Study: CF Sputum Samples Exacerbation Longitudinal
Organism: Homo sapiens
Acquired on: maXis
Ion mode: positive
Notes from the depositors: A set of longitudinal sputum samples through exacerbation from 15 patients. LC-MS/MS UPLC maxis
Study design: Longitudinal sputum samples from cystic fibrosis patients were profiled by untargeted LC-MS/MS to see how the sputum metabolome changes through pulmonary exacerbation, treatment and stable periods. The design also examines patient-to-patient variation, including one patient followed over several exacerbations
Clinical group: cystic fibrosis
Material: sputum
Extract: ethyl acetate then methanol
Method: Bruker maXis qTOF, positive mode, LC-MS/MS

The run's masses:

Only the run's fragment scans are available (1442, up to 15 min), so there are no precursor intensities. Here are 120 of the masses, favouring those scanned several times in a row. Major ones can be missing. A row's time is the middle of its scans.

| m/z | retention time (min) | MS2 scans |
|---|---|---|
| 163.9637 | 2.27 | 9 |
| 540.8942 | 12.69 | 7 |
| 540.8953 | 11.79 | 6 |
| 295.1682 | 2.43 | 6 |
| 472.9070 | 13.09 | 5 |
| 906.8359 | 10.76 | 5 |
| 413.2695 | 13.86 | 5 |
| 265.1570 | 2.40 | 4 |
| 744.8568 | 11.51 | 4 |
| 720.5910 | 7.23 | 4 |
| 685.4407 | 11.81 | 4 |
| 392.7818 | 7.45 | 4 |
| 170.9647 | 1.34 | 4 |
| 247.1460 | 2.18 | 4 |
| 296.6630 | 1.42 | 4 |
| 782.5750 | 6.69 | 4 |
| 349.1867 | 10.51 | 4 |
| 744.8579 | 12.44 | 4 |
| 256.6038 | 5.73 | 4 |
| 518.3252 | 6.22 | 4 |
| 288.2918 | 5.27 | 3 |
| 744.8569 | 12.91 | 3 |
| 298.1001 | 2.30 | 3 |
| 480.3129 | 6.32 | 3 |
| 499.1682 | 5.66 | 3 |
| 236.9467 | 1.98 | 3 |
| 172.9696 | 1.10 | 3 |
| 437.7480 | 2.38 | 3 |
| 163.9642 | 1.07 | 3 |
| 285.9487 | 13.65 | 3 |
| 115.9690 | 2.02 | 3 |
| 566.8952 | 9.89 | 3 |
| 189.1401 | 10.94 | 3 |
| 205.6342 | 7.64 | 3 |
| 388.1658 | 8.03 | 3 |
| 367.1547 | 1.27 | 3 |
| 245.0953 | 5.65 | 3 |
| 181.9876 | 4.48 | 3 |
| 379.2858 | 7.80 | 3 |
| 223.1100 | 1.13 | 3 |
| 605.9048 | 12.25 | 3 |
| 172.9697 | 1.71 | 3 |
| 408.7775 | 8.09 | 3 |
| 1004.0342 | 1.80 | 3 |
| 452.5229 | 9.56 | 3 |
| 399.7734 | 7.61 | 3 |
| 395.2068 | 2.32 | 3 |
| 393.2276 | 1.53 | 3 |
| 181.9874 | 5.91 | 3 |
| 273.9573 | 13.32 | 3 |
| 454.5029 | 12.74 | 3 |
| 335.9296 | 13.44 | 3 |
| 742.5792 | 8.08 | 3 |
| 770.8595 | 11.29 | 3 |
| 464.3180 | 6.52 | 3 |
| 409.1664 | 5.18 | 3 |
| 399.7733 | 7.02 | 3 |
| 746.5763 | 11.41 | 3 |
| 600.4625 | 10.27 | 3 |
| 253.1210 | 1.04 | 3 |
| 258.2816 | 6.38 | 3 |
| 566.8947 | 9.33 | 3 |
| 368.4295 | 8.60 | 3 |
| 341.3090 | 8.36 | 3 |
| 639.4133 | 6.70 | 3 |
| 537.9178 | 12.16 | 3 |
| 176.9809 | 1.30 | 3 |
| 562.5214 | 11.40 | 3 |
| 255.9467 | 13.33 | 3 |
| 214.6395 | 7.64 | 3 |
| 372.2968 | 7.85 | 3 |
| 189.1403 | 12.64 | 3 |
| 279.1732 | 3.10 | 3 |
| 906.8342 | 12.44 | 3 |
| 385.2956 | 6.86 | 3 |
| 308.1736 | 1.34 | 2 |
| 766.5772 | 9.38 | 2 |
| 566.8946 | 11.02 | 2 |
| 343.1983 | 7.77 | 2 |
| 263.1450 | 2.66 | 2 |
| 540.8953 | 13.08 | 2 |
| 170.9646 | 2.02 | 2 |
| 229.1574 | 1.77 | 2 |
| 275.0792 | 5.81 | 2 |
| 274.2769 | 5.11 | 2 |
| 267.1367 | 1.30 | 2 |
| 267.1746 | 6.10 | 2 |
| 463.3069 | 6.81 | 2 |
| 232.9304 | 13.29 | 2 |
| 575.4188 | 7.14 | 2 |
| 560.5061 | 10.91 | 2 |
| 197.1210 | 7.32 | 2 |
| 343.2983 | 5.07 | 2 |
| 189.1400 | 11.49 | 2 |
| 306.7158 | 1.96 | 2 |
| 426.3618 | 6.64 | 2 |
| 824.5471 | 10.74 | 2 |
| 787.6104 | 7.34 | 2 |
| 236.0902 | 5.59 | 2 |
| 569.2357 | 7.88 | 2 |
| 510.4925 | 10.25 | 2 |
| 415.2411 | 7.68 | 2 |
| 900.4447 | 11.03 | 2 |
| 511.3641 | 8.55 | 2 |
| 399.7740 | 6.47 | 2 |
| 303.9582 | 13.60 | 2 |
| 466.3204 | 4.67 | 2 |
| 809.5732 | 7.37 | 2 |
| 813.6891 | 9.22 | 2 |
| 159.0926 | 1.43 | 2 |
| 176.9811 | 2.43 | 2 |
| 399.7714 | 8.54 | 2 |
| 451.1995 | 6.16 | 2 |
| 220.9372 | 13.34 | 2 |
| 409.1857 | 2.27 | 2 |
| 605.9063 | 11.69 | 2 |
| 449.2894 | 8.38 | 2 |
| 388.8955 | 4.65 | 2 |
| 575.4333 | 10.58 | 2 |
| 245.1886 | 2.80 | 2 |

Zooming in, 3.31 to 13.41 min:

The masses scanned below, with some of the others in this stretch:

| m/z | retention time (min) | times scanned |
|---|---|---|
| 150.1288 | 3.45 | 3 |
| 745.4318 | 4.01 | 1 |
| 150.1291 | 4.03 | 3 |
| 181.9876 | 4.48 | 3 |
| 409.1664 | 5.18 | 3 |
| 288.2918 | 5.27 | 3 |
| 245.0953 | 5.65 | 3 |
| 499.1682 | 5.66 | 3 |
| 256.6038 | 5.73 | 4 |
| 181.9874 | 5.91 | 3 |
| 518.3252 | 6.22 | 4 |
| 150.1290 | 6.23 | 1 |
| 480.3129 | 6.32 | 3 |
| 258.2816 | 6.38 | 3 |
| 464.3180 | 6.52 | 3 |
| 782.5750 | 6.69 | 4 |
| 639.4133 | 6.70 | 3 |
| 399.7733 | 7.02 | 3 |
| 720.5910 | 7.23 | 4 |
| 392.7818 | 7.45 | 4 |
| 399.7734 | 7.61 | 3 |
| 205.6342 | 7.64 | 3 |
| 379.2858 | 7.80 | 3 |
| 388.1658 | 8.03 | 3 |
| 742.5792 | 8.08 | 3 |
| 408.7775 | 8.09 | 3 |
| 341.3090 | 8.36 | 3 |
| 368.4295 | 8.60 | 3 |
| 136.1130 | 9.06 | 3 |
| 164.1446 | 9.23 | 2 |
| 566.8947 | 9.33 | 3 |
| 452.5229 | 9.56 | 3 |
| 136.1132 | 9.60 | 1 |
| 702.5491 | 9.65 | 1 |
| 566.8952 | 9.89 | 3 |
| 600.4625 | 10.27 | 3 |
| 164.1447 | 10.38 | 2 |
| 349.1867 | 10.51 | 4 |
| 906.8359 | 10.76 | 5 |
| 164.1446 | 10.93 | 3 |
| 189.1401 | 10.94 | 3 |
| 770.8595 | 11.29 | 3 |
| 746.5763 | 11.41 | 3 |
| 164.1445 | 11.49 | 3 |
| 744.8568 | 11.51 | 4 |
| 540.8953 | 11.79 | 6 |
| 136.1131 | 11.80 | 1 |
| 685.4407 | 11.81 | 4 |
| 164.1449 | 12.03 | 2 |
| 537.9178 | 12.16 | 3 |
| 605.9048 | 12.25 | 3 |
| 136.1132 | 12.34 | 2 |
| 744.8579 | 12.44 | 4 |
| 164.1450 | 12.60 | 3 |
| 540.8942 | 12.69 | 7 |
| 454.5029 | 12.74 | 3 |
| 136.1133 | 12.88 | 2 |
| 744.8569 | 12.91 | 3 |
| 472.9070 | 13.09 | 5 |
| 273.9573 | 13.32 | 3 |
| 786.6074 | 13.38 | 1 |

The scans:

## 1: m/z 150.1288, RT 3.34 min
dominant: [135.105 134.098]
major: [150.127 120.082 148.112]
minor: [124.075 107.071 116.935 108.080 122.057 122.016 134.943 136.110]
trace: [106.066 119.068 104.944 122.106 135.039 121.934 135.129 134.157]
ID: The ion is C10H16N+. Estimated probability 1.00. Class: Pyridines and derivatives.

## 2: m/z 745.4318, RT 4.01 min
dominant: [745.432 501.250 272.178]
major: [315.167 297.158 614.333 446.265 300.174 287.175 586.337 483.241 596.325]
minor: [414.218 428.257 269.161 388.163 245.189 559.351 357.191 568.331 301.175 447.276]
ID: Ion C36H57N8O9+, likely [M+H]+ of C36H56N8O9; structure open. Estimated probability 0.92. Class: Polypeptides.

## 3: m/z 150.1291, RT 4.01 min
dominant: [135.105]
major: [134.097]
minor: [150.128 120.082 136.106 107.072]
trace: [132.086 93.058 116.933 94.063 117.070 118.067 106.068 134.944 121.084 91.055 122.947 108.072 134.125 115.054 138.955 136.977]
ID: The ion is C10H16N+. Estimated probability 0.90.

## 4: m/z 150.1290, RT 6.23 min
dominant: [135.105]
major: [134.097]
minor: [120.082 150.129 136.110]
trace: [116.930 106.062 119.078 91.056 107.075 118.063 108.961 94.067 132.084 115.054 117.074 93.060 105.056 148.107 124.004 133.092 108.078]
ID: The ion is C10H16N+. Estimated probability 1.00. Class: Pyridines and derivatives.

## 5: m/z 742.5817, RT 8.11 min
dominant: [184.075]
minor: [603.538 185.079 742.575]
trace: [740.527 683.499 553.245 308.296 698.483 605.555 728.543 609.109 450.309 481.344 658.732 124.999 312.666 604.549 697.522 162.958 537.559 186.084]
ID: The ion is C40H82NNaO7P+. This ion alone may not settle the call. Estimated probability 0.97.

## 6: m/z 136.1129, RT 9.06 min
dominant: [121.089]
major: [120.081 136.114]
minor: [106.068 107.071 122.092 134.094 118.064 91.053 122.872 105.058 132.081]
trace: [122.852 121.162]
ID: The ion is C9H14N+. Estimated probability 1.00. Class: Pyridines and derivatives.

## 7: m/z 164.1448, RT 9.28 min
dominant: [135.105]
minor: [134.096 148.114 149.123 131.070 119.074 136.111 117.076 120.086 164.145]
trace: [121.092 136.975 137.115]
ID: Ion C11H18N+, likely [M+H]+ of C11H17N; structure open. Estimated probability 0.96.

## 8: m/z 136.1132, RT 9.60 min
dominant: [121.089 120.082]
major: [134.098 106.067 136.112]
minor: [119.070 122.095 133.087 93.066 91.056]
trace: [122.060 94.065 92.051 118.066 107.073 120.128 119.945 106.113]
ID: The ion is C9H14N+. Estimated probability 1.00. Class: Pyridines and derivatives.

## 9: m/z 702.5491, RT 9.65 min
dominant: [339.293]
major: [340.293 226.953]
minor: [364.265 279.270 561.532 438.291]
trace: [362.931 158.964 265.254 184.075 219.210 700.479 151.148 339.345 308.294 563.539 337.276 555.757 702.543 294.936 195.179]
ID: The ion is C39H77NO7P+. Estimated probability 0.92. Class: Glycerophospholipids.

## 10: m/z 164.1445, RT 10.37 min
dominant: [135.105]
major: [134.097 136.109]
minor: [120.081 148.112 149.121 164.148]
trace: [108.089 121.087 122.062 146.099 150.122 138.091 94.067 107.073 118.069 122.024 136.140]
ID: Ion C11H18N+, likely [M+H]+ of C11H17N; structure open. Estimated probability 0.96.

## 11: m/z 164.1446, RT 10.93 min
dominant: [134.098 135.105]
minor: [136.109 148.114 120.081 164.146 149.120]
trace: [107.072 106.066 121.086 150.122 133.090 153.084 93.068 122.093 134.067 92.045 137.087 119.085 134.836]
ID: Ion C11H18N+, likely [M+H]+ of C11H17N; structure open. Estimated probability 0.98. Class: Pyridines and derivatives.

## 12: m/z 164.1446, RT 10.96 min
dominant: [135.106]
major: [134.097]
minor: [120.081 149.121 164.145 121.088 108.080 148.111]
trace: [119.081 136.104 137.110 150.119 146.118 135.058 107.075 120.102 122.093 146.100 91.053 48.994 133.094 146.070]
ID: Ion C11H18N+, likely [M+H]+ of C11H17N; structure open. Estimated probability 0.96. Class: Pyridines and derivatives.

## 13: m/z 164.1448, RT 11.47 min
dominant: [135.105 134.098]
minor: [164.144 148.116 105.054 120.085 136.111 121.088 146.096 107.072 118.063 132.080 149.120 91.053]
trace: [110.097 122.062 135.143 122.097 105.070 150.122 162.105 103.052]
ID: Ion C11H18N+, likely [M+H]+ of C11H17N; structure open. Estimated probability 0.95. Class: Pyridines and derivatives.

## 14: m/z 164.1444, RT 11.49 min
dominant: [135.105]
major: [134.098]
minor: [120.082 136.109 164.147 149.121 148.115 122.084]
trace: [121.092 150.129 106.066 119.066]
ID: Ion C11H18N+, likely [M+H]+ of C11H17N; structure open. Estimated probability 0.98. Class: Pyridines and derivatives.

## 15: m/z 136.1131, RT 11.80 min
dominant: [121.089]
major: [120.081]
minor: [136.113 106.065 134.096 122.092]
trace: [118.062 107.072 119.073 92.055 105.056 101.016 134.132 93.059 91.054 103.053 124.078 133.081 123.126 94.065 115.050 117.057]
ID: The ion is C9H14N+. Estimated probability 1.00. Class: Pyridines and derivatives.

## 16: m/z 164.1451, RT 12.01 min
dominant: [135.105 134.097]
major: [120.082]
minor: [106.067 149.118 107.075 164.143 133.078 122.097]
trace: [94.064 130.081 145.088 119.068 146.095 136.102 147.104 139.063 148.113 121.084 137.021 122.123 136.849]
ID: Ion C11H18N+, likely [M+H]+ of C11H17N; structure open. Estimated probability 0.95.

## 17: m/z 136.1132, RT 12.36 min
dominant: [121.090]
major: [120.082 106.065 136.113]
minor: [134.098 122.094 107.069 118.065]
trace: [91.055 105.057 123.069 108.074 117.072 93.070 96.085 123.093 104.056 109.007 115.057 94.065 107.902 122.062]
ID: The ion is C9H14N+. Estimated probability 1.00. Class: Pyridines and derivatives.

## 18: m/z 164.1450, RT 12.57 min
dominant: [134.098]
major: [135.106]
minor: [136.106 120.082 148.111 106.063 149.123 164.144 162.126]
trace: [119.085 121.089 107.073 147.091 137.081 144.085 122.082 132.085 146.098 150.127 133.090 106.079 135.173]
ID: Ion C11H18N+, likely [M+H]+ of C11H17N; structure open. Estimated probability 0.97. Class: Pyridines and derivatives.

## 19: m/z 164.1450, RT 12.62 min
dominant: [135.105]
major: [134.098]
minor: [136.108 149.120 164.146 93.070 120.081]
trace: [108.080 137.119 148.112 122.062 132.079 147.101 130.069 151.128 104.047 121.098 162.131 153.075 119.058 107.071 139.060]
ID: Ion C11H18N+, likely [M+H]+ of C11H17N; structure open. Estimated probability 0.95. Class: Pyridines and derivatives.

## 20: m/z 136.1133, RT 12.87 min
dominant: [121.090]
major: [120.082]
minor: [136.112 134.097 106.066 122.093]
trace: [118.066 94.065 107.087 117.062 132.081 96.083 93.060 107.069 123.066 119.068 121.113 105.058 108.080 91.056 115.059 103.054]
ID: The ion is C9H14N+. Estimated probability 1.00. Class: Pyridines and derivatives.

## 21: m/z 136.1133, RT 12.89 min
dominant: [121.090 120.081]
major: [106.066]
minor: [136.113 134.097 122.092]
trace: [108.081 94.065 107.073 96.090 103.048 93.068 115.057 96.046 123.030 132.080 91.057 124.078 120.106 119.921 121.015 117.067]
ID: The ion is C9H14N+. Estimated probability 1.00. Class: Pyridines and derivatives.

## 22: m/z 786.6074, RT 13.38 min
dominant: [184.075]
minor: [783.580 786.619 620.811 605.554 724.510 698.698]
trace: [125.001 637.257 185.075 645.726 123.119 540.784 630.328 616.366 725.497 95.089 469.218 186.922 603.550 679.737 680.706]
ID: The ion is C44H85NO8P+. Estimated probability 1.00. Class: Glycerophospholipids.

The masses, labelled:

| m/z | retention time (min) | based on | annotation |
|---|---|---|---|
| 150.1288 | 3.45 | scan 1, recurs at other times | C10H16N+ (perhaps background, or a peak's tail) |
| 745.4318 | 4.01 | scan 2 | probably C36H56N8O9 [M+H]+ |
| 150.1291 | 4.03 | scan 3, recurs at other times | C10H16N+ (perhaps background, or a peak's tail) |
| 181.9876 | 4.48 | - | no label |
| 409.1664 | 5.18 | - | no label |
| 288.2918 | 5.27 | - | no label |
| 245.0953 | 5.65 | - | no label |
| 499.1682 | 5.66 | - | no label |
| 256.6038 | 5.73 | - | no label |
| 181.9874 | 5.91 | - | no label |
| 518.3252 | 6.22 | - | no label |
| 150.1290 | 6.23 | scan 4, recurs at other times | C10H16N+ (perhaps background, or a peak's tail) |
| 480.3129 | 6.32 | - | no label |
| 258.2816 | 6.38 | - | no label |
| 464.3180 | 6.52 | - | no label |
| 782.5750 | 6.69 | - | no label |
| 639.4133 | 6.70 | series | likely an ethoxylated polymer, one of a series with steps of C2H4O |
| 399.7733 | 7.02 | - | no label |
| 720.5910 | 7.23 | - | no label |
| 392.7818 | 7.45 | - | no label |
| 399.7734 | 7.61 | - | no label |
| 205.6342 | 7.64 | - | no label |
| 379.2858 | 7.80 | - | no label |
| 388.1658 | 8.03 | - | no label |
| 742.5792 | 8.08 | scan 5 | probably C40H82NNaO7P+ |
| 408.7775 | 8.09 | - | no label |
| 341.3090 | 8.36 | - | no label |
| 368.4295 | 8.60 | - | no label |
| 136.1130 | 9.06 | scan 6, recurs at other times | C9H14N+ (perhaps background, or a peak's tail) |
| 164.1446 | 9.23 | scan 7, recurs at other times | probably C11H17N [M+H]+ (perhaps background, or a peak's tail) |
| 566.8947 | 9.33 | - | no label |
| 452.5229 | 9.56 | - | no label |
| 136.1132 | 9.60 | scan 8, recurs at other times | C9H14N+ (perhaps background, or a peak's tail) |
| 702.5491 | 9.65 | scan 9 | C39H77NO7P+ |
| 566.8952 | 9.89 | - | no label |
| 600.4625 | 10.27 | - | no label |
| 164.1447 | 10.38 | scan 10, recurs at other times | probably C11H17N [M+H]+ (perhaps background, or a peak's tail) |
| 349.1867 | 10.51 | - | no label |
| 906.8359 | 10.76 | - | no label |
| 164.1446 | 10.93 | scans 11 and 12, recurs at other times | probably C11H17N [M+H]+ (perhaps background, or a peak's tail) |
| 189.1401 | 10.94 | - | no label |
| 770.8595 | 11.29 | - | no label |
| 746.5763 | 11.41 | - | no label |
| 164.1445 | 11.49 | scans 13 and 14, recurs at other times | probably C11H17N [M+H]+ (perhaps background, or a peak's tail) |
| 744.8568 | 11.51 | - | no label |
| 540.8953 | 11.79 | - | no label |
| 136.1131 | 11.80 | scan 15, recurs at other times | C9H14N+ (perhaps background, or a peak's tail) |
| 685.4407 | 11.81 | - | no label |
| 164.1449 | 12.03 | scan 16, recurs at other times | probably C11H17N [M+H]+ (perhaps background, or a peak's tail) |
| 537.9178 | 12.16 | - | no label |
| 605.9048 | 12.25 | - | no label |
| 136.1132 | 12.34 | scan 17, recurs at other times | C9H14N+ (perhaps background, or a peak's tail) |
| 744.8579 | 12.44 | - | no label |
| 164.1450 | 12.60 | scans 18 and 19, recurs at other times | probably C11H17N [M+H]+ (perhaps background, or a peak's tail) |
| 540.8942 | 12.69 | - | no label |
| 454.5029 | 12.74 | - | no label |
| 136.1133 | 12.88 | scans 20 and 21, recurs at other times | C9H14N+ (perhaps background, or a peak's tail) |
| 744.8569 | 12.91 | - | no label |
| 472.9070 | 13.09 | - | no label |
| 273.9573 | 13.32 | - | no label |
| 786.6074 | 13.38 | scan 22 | C44H85NO8P+ |